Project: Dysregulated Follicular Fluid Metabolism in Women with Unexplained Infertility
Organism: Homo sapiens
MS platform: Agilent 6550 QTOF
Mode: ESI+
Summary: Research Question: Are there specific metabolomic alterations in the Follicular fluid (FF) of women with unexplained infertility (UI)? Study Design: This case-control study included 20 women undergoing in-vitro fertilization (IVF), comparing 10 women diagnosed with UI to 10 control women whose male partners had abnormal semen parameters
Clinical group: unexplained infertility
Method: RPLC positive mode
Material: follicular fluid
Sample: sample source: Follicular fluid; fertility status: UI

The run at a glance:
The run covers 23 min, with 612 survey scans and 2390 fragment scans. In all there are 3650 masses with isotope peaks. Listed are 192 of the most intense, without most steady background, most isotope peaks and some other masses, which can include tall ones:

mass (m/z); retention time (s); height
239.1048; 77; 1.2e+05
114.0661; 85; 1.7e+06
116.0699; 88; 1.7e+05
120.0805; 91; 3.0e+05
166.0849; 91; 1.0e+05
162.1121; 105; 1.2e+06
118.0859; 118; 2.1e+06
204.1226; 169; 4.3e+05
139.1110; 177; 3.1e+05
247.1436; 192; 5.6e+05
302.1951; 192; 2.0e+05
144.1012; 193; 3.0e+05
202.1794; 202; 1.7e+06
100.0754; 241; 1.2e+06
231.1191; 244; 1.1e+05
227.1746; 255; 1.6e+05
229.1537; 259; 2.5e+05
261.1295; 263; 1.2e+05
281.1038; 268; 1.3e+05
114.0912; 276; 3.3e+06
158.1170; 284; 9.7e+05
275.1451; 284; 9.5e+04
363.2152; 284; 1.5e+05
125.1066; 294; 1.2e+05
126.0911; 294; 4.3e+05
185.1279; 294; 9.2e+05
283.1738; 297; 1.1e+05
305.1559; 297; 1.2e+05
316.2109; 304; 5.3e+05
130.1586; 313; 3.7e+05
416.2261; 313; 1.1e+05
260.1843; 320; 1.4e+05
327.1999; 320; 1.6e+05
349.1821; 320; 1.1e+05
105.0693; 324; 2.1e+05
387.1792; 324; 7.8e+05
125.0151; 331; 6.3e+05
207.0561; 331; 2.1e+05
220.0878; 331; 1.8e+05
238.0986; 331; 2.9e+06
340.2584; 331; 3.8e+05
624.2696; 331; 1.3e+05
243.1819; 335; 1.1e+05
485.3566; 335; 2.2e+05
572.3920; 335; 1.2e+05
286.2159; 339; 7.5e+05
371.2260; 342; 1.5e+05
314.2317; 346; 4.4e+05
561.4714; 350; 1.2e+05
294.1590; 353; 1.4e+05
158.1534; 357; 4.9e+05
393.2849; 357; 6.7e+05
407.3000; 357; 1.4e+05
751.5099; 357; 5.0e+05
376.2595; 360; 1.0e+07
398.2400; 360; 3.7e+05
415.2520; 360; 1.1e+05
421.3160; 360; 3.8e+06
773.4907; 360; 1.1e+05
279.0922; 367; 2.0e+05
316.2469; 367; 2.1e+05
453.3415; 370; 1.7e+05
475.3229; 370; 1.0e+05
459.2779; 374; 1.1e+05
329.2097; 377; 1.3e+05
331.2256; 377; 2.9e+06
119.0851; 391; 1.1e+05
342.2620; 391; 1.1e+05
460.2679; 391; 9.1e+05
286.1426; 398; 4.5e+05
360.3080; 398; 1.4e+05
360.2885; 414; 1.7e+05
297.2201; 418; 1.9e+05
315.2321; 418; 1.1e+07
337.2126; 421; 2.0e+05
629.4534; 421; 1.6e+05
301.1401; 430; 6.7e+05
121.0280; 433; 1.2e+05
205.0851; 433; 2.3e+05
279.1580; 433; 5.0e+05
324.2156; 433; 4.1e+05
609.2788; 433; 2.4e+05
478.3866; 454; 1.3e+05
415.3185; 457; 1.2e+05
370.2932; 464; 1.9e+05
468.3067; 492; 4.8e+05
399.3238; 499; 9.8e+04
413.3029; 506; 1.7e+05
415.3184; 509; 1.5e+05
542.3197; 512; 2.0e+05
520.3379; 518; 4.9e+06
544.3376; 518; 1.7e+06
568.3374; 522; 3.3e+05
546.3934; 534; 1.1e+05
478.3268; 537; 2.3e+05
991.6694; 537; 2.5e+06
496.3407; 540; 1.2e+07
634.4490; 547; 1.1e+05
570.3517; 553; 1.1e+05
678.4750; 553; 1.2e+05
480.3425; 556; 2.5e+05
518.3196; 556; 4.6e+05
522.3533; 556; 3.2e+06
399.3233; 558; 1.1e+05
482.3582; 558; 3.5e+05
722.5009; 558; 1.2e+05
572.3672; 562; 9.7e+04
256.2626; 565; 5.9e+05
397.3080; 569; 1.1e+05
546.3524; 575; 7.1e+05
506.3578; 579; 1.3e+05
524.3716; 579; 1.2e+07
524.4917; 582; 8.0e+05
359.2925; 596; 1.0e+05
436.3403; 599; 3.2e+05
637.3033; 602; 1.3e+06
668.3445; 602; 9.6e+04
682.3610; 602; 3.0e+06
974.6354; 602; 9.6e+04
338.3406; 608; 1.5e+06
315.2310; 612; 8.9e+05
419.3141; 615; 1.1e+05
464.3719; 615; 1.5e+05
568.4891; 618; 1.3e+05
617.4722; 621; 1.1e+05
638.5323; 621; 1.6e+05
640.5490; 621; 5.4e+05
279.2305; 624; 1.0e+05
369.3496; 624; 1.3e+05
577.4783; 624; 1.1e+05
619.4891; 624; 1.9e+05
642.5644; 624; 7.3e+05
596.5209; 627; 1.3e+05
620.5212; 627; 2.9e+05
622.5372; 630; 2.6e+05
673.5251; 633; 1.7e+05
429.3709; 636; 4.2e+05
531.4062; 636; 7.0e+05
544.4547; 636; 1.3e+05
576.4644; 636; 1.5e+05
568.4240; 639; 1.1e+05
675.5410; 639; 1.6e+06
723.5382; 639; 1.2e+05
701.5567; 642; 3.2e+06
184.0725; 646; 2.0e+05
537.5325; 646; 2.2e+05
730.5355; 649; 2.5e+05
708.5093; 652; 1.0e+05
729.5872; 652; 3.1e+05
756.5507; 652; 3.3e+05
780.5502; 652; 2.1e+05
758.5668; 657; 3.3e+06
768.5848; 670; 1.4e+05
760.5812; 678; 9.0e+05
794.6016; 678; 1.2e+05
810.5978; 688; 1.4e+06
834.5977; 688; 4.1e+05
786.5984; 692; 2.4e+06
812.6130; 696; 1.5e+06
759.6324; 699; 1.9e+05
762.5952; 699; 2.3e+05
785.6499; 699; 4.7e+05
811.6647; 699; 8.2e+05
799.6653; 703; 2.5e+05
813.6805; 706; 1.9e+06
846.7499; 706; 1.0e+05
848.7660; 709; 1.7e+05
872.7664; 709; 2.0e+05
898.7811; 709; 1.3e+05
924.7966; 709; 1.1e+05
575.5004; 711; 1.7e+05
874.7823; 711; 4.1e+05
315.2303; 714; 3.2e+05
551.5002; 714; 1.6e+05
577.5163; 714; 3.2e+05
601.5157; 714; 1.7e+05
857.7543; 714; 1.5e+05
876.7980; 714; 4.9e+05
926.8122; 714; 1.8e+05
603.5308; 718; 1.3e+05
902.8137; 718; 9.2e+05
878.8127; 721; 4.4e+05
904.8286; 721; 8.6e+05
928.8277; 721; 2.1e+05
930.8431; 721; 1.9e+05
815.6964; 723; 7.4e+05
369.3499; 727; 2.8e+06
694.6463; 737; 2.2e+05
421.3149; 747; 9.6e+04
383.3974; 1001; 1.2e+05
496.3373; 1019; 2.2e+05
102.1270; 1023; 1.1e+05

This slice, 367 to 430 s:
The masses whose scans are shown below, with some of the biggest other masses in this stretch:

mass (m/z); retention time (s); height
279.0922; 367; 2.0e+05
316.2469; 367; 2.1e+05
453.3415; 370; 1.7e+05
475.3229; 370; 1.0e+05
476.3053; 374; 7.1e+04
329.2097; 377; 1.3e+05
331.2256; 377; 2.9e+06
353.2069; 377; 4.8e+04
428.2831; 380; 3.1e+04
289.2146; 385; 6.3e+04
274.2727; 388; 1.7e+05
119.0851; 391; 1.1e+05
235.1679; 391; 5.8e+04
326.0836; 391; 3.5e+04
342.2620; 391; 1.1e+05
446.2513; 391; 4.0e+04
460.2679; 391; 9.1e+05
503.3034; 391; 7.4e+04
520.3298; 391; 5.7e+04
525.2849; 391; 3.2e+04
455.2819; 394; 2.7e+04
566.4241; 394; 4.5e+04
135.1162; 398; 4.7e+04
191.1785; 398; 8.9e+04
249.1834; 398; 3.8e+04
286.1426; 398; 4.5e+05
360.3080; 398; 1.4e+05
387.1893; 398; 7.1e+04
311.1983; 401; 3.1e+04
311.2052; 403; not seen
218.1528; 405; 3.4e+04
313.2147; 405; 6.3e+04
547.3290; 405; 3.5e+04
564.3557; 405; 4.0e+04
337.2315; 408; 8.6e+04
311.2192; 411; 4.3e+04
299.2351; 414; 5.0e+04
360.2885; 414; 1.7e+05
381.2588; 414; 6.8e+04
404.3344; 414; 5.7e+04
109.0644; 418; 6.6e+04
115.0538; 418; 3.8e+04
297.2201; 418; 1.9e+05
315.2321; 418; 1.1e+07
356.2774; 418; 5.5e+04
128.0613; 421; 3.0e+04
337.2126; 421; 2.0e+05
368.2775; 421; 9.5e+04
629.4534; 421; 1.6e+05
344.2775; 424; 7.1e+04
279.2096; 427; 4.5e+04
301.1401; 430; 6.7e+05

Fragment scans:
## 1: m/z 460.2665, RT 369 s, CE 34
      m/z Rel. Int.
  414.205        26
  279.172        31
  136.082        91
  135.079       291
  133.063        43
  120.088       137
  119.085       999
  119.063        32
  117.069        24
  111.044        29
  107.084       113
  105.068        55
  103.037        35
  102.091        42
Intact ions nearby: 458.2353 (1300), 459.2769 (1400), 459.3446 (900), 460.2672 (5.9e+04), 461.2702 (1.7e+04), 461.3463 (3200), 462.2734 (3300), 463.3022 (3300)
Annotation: Tentative composition C26H38NO6+. A better scan would help confirm this.
Peaks:
m/z 135.079 C9H11O+
m/z 133.063 C9H9O+
m/z 119.085 C9H11+

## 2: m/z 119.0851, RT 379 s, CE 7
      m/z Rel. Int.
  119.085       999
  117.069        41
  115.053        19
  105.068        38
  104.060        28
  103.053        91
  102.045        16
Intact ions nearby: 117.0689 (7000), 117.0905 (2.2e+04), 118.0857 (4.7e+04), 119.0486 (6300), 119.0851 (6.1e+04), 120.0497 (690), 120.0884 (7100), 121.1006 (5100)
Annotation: Elutes with scan 1, which has this ion among its fragments, so it may be a piece formed before the scan. From this scan alone: Composition C9H11+; not identified further. A better scan would help confirm this.

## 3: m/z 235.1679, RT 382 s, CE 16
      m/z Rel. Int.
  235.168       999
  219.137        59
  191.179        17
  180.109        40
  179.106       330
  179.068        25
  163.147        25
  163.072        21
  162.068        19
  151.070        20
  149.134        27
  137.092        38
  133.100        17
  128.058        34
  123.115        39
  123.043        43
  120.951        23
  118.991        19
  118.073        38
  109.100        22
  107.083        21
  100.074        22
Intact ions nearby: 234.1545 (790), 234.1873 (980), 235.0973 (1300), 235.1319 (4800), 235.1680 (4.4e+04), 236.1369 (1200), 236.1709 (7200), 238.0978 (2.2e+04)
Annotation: Composition C15H23O2+; not identified further.
Peaks:
m/z 235.168 C15H23O2+ precursor
m/z 219.137 C14H19O2+ (CH4 lost)
m/z 191.179 C14H23+ (CO2 lost)
m/z 179.106 C11H15O2+ (C4H8 lost)
m/z 163.147 C12H19+ (C3H4O2 lost)
m/z 133.100 C10H13+
m/z 123.043 C7H7O2+
m/z 109.100 C8H13+

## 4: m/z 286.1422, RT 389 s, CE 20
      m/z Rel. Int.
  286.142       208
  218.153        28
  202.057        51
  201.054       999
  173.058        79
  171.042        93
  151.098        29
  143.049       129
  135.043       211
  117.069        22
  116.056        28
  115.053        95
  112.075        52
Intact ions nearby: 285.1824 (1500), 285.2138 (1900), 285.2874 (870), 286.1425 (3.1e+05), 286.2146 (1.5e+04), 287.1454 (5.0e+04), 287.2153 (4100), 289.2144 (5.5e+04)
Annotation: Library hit: Piperine; C17H19NO3; [M+H]+; O=C(C=CC=Cc1ccc2c(c1)OCO2)N1CCCCC1. (Alkaloids and derivatives).
Peaks:
m/z 286.142 C17H20NO3+ precursor
m/z 201.054 C12H9O3+ (piece *C(=O)C=CC=Cc1ccc2c(c1)OCO2)
m/z 173.058 C11H9O2+ (piece *C=CC=Cc1ccc2c(c1)OCO2)
m/z 171.042 C11H7O2+
m/z 143.049 C10H7O+
m/z 135.043 C8H7O2+
m/z 117.069 C9H9+
m/z 115.053 C9H7+
m/z 112.075 C6H10NO+ (piece *C(=O)N1CCCCC1)

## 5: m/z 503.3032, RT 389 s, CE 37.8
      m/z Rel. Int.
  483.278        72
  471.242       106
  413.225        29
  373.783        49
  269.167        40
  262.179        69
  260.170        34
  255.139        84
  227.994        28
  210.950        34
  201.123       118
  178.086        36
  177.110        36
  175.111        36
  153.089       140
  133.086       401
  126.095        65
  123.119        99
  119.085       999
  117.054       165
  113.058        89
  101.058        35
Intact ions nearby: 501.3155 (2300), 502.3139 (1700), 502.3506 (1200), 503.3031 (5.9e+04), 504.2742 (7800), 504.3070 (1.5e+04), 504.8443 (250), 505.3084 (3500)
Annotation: [M+H]+ of C22H46O12, probably undecaethylene glycol, OCCOCCOCCOCCOCCOCCOCCOCCOCCOCCOCCO. Another ion of the same compound would help confirm this.
Peaks:
m/z 153.089 C9H13O2+
m/z 119.085 C9H11+
m/z 117.054 C5H9O3+

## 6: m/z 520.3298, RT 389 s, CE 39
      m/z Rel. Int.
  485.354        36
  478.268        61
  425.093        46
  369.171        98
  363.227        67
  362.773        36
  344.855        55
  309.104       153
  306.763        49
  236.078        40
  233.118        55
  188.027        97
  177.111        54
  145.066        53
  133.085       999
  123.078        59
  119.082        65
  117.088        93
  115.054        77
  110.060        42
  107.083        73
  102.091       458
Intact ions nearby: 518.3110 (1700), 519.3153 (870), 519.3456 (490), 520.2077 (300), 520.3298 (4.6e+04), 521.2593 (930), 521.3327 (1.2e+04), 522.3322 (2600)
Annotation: Comes out with scan 5, and the two masses fit one molecule, C22H46O12, as [M+H]+ there and [M+NH4]+ here. The ion is then C22H50NO12+.
Peaks:
m/z 177.111 C8H17O4+
m/z 133.085 C6H13O3+
m/z 115.054 C9H7+

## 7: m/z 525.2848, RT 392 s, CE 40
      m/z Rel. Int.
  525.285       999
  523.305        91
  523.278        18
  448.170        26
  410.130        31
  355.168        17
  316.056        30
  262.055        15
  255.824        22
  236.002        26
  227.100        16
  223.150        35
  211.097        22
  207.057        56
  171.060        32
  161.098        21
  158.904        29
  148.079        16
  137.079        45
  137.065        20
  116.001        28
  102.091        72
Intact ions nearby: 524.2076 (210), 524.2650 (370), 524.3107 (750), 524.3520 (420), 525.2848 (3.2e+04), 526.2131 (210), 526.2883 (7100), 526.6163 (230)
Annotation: Comes out with scan 5, and together they fit one molecule, C22H46O12, as [M+H]+ there and [M+Na]+ here. So this ion is probably C22H46NaO12+.

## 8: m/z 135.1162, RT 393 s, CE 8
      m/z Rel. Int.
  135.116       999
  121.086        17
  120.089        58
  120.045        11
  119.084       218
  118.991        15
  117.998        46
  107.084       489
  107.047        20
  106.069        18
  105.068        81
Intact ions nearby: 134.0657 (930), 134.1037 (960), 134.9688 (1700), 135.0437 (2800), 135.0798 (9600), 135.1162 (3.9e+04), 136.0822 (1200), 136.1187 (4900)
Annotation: C10H15+; most likely C10H16O as [M+H-H2O]+. No structure assigned. A better scan would help confirm this.
Peaks:
m/z 135.116 C10H15+ precursor
m/z 119.084 C9H11+ (CH4 lost)
m/z 107.084 C8H11+ (C2H4 lost)
Structure candidates for C10H16O [M+H-H2O]+, most likely first:
Carveol, C=C(C)C1CC=C(C)C(O)C1, p=15%
1,6,6-trimethyl-2-methylidenecyclohex-3-en-1-ol, C=C1C=CCC(C)(C)C1(C)O, p=6%
other, p=79%

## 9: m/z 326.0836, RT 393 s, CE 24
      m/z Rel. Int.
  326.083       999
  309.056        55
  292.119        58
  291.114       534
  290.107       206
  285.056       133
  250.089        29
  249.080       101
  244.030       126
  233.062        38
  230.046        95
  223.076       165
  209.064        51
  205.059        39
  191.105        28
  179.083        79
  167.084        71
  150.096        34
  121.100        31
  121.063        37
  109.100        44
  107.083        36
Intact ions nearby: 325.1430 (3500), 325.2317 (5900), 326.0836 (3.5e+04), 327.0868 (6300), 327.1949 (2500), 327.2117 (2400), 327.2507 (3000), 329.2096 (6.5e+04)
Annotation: [M+H]+ of C18H13ClFN3, probably Midazolam, Cc1ncc2n1-c1ccc(Cl)cc1C(c1ccccc1F)=NC2. Likely class: Benzodiazepines.
Peaks:
m/z 326.083 C18H14ClFN3+ precursor
m/z 309.056 C18H11ClFN2+ (NH3 lost)
m/z 291.114 C18H14FN3+•
m/z 290.107 C18H13FN3+ (HCl lost)
m/z 285.056 C16H11ClFN2+ (C2H3N lost)
m/z 249.080 C16H10FN2+ (C2H4ClN lost)
m/z 230.046 C12H9ClN3+ (piece *C1=NCc2cnc(C)n2-c2ccc(Cl)cc21)
m/z 167.084 C13H11+
Structure candidates for C18H13ClFN3 [M+H]+, most likely first:
Midazolam, Cc1ncc2n1-c1ccc(Cl)cc1C(c1ccccc1F)=NC2, p=87%
other, p=13%

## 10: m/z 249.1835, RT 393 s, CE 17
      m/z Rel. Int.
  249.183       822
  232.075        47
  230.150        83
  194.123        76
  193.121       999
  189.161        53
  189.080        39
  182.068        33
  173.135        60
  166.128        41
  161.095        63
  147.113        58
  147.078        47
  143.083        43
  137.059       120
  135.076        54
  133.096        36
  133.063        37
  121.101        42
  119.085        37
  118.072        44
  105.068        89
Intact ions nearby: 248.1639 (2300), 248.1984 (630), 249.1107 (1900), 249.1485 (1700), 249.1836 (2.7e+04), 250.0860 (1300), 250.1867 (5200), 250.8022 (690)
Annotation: Composition C16H25O2+; not identified further.
Peaks:
m/z 249.183 C16H25O2+ precursor
m/z 193.121 C12H17O2+ (C4H8 lost)
m/z 161.095 C11H13O+ (C5H12O lost)
m/z 137.059 C8H9O2+
m/z 121.101 C9H13+

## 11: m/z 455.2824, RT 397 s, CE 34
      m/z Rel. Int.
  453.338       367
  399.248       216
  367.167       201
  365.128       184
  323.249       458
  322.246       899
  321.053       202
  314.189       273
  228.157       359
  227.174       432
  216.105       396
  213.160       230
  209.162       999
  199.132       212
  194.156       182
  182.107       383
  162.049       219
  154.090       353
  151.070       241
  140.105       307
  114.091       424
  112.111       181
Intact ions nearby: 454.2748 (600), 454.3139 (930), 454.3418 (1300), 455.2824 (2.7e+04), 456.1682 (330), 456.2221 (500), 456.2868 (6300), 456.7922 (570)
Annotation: Small ions: 114.091 C6H12NO+, 112.111 C7H14N+.

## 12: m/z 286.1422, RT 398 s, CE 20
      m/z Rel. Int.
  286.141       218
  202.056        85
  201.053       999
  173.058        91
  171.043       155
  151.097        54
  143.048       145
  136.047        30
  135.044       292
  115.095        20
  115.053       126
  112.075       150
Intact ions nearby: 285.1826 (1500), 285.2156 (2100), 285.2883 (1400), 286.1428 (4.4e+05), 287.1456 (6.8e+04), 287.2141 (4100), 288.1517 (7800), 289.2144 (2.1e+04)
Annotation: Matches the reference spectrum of Piperine. Formula C17H19NO3, ion [M+H]+, structure O=C(C=CC=Cc1ccc2c(c1)OCO2)N1CCCCC1. Regioisomers cannot be ruled out by MS2. Compound class: Alkaloids and derivatives.
Peaks:
m/z 286.141 C17H20NO3+ precursor
m/z 201.053 C12H9O3+ (piece *C(=O)C=CC=Cc1ccc2c(c1)OCO2)
m/z 173.058 C11H9O2+ (piece *C=CC=Cc1ccc2c(c1)OCO2)
m/z 171.043 C11H7O2+
m/z 143.048 C10H7O+
m/z 135.044 C8H7O2+
m/z 115.053 C9H7+
m/z 112.075 C6H10NO+ (piece *C(=O)N1CCCCC1)

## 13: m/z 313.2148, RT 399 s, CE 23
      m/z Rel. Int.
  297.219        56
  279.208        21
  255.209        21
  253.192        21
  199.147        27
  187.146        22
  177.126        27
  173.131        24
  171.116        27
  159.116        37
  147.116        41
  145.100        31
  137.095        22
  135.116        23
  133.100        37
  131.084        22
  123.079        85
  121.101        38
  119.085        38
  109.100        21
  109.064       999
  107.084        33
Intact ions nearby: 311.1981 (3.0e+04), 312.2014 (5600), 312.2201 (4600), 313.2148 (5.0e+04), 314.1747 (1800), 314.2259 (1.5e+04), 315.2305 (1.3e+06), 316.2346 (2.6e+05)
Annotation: C21H29O2+; most likely C21H28O2 as [M+H]+. No structure assigned. Likely class: Steroids and steroid derivatives.
Peaks:
m/z 147.116 C11H15+
m/z 123.079 C8H11O+
m/z 109.064 C7H9O+
Structure candidates for C21H28O2 [M+H]+, most likely first:
16-Dehydroprogesterone, CC(=O)C1=CCC2C3CCC4=CC(=O)CCC4(C)C3CCC12C, p=22%
CC12CCC(=O)C=C1CCC1C2CCC2(C)C(=CC=O)CCC12, p=12%
ethisterone, C#CC1(O)CCC2C3CCC4=CC(=O)CCC4(C)C3CCC21C, p=7%
CC=C1C(=O)CC2C3CC=C4CC(=O)CCC4(C)C3CCC12C (in silico), p=4%
other, p=55%

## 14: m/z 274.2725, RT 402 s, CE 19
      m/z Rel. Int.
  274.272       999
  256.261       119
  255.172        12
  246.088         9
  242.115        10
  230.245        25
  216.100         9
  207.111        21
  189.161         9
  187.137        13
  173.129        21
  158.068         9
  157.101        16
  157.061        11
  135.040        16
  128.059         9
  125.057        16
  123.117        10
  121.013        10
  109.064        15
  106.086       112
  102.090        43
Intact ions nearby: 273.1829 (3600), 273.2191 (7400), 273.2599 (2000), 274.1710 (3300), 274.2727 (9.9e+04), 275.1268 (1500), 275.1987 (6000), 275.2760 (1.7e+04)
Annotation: Composition C16H36NO2+; not identified further.
Peaks:
m/z 274.272 C16H36NO2+ precursor
m/z 256.261 C16H34NO+ (H2O lost)
m/z 123.117 C9H15+
m/z 106.086 C4H12NO2+
m/z 102.090 C5H12NO+
Structure candidates, most likely first:
Palmitic acid, CCCCCCCCCCCCCCCC(=O)O as [M+NH4]+, p=25%
Lauryldiethanolamine, CCCCCCCCCCCCN(CCO)CCO as [M+H]+, p=16%
other, p=59%

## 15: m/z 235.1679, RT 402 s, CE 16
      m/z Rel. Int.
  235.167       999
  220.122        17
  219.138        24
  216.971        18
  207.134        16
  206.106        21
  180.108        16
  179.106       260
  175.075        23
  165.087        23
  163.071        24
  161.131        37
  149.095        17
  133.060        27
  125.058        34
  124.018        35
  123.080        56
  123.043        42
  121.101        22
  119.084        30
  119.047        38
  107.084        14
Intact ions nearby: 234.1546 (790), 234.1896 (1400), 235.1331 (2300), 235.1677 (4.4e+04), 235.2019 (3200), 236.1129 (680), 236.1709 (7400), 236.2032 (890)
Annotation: Composition C15H23O2+; not identified further.
Peaks:
m/z 235.167 C15H23O2+ precursor
m/z 219.138 C14H19O2+ (CH4 lost)
m/z 179.106 C11H15O2+ (C4H8 lost)
m/z 161.131 C12H17+ (C3H6O2 lost)
m/z 149.095 C10H13O+ (C5H10O lost)
m/z 123.080 C8H11O+
m/z 123.043 C7H7O2+
m/z 121.101 C9H13+
m/z 107.084 C8H11+

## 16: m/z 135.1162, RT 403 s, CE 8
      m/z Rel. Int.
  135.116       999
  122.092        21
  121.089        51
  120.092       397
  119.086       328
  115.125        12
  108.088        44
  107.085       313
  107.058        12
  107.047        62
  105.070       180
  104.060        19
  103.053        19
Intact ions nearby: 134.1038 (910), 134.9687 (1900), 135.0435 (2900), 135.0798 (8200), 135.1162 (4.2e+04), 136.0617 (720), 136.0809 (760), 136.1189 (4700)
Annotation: Composition C10H15+; not identified further. May be an in-source fragment.
Peaks:
m/z 135.116 C10H15+ precursor
m/z 120.092 C9H12+•
m/z 107.085 C8H11+ (C2H4 lost)

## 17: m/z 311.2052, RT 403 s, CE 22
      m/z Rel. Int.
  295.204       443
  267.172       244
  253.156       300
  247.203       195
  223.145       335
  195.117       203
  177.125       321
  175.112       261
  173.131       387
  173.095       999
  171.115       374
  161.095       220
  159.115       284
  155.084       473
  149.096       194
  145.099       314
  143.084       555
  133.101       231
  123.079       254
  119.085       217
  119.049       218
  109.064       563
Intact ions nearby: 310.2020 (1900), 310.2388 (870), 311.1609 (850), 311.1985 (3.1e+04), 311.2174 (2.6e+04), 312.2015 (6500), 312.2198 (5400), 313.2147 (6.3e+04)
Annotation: Formula candidates: C14H31O7+ 0.11. Small ions: 149.096 C10H13O+, 133.101 C10H13+, 119.085 C9H11+, 109.064 C7H9O+.

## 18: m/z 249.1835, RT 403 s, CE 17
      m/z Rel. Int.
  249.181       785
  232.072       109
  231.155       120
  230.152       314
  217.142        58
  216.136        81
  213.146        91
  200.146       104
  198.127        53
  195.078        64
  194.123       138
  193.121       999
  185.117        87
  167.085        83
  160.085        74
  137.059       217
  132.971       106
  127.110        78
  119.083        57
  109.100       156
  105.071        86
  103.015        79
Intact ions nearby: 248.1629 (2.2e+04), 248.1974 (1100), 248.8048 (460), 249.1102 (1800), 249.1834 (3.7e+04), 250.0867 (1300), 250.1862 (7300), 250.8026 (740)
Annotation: Tentative composition C16H25O2+.
Peaks:
m/z 249.181 C16H25O2+ precursor
m/z 193.121 C12H17O2+ (C4H8 lost)
m/z 137.059 C8H9O2+
m/z 127.110 C8H15O+
m/z 109.100 C8H13+

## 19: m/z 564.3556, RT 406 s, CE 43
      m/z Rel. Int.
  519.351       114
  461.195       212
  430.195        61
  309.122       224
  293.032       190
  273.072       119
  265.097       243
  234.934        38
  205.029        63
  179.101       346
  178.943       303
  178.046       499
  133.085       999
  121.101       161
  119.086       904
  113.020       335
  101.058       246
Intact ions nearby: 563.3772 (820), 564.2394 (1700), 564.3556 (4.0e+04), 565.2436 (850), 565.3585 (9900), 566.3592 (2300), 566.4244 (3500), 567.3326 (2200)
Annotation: Composition C24H54NO13+; not identified further. A better scan would help confirm this.

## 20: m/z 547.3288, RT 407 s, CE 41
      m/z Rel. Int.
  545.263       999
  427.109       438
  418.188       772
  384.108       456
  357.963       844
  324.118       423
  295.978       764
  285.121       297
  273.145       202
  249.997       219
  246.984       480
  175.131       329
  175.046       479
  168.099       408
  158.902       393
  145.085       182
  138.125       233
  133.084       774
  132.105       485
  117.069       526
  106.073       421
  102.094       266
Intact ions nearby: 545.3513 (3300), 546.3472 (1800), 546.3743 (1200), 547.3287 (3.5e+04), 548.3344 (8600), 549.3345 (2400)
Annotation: Small ions: 145.085 C7H13O3+, 117.069 C9H9+.

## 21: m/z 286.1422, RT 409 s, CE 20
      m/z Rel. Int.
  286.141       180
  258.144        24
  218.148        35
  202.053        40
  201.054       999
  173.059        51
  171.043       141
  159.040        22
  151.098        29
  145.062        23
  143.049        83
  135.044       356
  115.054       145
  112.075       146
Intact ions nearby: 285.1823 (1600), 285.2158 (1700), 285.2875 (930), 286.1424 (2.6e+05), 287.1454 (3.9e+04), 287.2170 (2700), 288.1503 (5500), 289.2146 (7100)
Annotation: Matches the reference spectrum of Piperine. Formula C17H19NO3, ion [M+H]+, structure c12cc(C=CC=CC(=O)N3CCCCC3)ccc1OCO2. (Alkaloids and derivatives).
Peaks:
m/z 286.141 C17H20NO3+ precursor
m/z 201.054 C12H9O3+ (piece *C(=O)C=CC=Cc1ccc2c(c1)OCO2)
m/z 173.059 C11H9O2+ (piece *C=CC=Cc1ccc2c(c1)OCO2)
m/z 171.043 C11H7O2+
m/z 143.049 C10H7O+
m/z 135.044 C8H7O2+
m/z 115.054 C9H7+
m/z 112.075 C6H10NO+ (piece *C(=O)N1CCCCC1)

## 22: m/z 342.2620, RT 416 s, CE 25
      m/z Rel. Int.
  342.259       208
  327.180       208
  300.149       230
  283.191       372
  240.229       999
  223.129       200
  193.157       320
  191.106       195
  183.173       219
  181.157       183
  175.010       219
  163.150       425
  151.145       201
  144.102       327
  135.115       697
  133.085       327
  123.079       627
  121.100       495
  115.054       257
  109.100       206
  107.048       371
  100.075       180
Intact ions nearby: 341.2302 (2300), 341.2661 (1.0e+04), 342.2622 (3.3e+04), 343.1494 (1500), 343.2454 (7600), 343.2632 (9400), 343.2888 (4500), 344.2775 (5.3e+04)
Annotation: Tentative composition C19H36NO4+. A better scan would help confirm this.

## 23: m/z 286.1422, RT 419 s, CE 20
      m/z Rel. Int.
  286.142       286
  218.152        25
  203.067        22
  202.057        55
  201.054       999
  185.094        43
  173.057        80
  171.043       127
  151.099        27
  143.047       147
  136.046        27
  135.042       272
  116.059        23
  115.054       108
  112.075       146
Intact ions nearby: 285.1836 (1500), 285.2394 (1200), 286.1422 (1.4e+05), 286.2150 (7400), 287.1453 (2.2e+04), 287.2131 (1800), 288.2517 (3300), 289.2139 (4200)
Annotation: [M+H]+, C17H19NO3, O=C(C=CC=Cc1ccc2c(c1)OCO2)N1CCCCC1, Piperine [level 2] A positional isomer or stereoisomer could give the same spectrum. Class: Alkaloids and derivatives.
Peaks:
m/z 286.142 C17H20NO3+ precursor
m/z 201.054 C12H9O3+ (piece *C(=O)C=CC=Cc1ccc2c(c1)OCO2)
m/z 171.043 C11H7O2+
m/z 143.047 C10H7O+
m/z 135.042 C8H7O2+
m/z 115.054 C9H7+
m/z 112.075 C6H10NO+ (piece *C(=O)N1CCCCC1)

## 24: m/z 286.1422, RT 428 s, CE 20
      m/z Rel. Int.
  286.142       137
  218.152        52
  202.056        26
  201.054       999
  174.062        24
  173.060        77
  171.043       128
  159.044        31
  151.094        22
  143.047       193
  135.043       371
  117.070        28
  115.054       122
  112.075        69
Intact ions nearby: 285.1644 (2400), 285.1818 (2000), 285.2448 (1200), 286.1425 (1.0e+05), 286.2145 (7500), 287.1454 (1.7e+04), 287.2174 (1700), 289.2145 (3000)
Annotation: Putatively Piperine (C17H19NO3, [M+H]+): O=C(C=CC=Cc1ccc2c(c1)OCO2)N1CCCCC1 A positional isomer or stereoisomer could give the same spectrum. Belongs to Alkaloids and derivatives.
Peaks:
m/z 286.142 C17H20NO3+ precursor
m/z 201.054 C12H9O3+ (piece *C(=O)C=CC=Cc1ccc2c(c1)OCO2)
m/z 171.043 C11H7O2+
m/z 135.043 C8H7O2+
m/z 117.070 C9H9+
m/z 115.054 C9H7+
m/z 112.075 C6H10NO+ (piece *C(=O)N1CCCCC1)

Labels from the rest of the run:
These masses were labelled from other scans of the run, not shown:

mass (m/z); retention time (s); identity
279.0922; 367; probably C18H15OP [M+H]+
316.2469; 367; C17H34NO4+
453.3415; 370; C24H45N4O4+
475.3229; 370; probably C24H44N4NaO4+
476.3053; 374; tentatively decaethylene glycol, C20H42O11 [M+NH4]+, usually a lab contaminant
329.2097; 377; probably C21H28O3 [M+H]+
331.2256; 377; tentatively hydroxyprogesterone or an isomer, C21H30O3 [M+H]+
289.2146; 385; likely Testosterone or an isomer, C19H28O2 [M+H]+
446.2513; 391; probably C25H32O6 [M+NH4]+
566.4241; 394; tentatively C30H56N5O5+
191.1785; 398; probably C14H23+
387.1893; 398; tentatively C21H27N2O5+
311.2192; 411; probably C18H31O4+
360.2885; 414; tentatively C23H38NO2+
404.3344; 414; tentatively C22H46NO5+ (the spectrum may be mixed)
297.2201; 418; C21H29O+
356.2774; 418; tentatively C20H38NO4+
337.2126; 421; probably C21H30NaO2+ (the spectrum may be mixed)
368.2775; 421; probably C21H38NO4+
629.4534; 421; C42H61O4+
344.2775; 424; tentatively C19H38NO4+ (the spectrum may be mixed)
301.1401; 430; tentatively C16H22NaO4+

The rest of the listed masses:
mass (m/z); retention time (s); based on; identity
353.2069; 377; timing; probably [M+Na]+ of the molecule that gives 331.2256 (tentatively hydroxyprogesterone or an isomer)
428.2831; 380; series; likely an ethoxylated polymer, in a series 44.026 Da apart in neutral mass
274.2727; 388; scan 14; C16H36NO2+
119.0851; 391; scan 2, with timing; C9H11+, probably an in-source fragment of the molecule that gives 460.2679 (tentatively C26H38NO6+)
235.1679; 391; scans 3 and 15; C15H23O2+
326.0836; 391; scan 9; likely Midazolam, C18H13ClFN3 [M+H]+
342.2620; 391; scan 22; tentatively C19H36NO4+
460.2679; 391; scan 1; tentatively C26H38NO6+
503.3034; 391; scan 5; likely undecaethylene glycol, C22H46O12 [M+H]+, usually a lab contaminant
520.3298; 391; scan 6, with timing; probably [M+NH4]+ of the molecule that gives 503.3034 (likely undecaethylene glycol), usually a lab contaminant
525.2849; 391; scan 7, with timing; probably [M+Na]+ of the molecule that gives 503.3034 (likely undecaethylene glycol), usually a lab contaminant
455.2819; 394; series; likely an ethoxylated polymer, in a series 44.026 Da apart in neutral mass
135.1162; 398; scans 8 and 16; probably C10H16O [M+H-H2O]+
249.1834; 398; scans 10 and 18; C16H25O2+
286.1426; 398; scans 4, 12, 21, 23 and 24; putatively Piperine, C17H19NO3 [M+H]+
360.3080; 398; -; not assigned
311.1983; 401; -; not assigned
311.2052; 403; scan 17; not assigned
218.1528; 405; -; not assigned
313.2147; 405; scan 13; probably C21H28O2 [M+H]+
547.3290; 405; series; likely an ethoxylated polymer, in a series 44.026 Da apart in neutral mass
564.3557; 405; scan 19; probably C24H54NO13+, in a PEG-type series, so probably a contaminant
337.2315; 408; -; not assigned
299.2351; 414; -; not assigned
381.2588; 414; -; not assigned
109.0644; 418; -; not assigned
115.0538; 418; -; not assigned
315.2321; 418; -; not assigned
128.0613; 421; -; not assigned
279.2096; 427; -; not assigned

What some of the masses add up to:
- At 377 s, 2 masses probably come from one molecule, tentatively hydroxyprogesterone or an isomer (C21H30O3): 331.2256 [M+H]+ and 353.2069 [M+Na]+.
- At 391 s, 3 masses probably come from one molecule, likely undecaethylene glycol (C22H46O12), usually a lab contaminant: 503.3034 [M+H]+, 525.2849 [M+Na]+ and 520.3298 [M+NH4]+.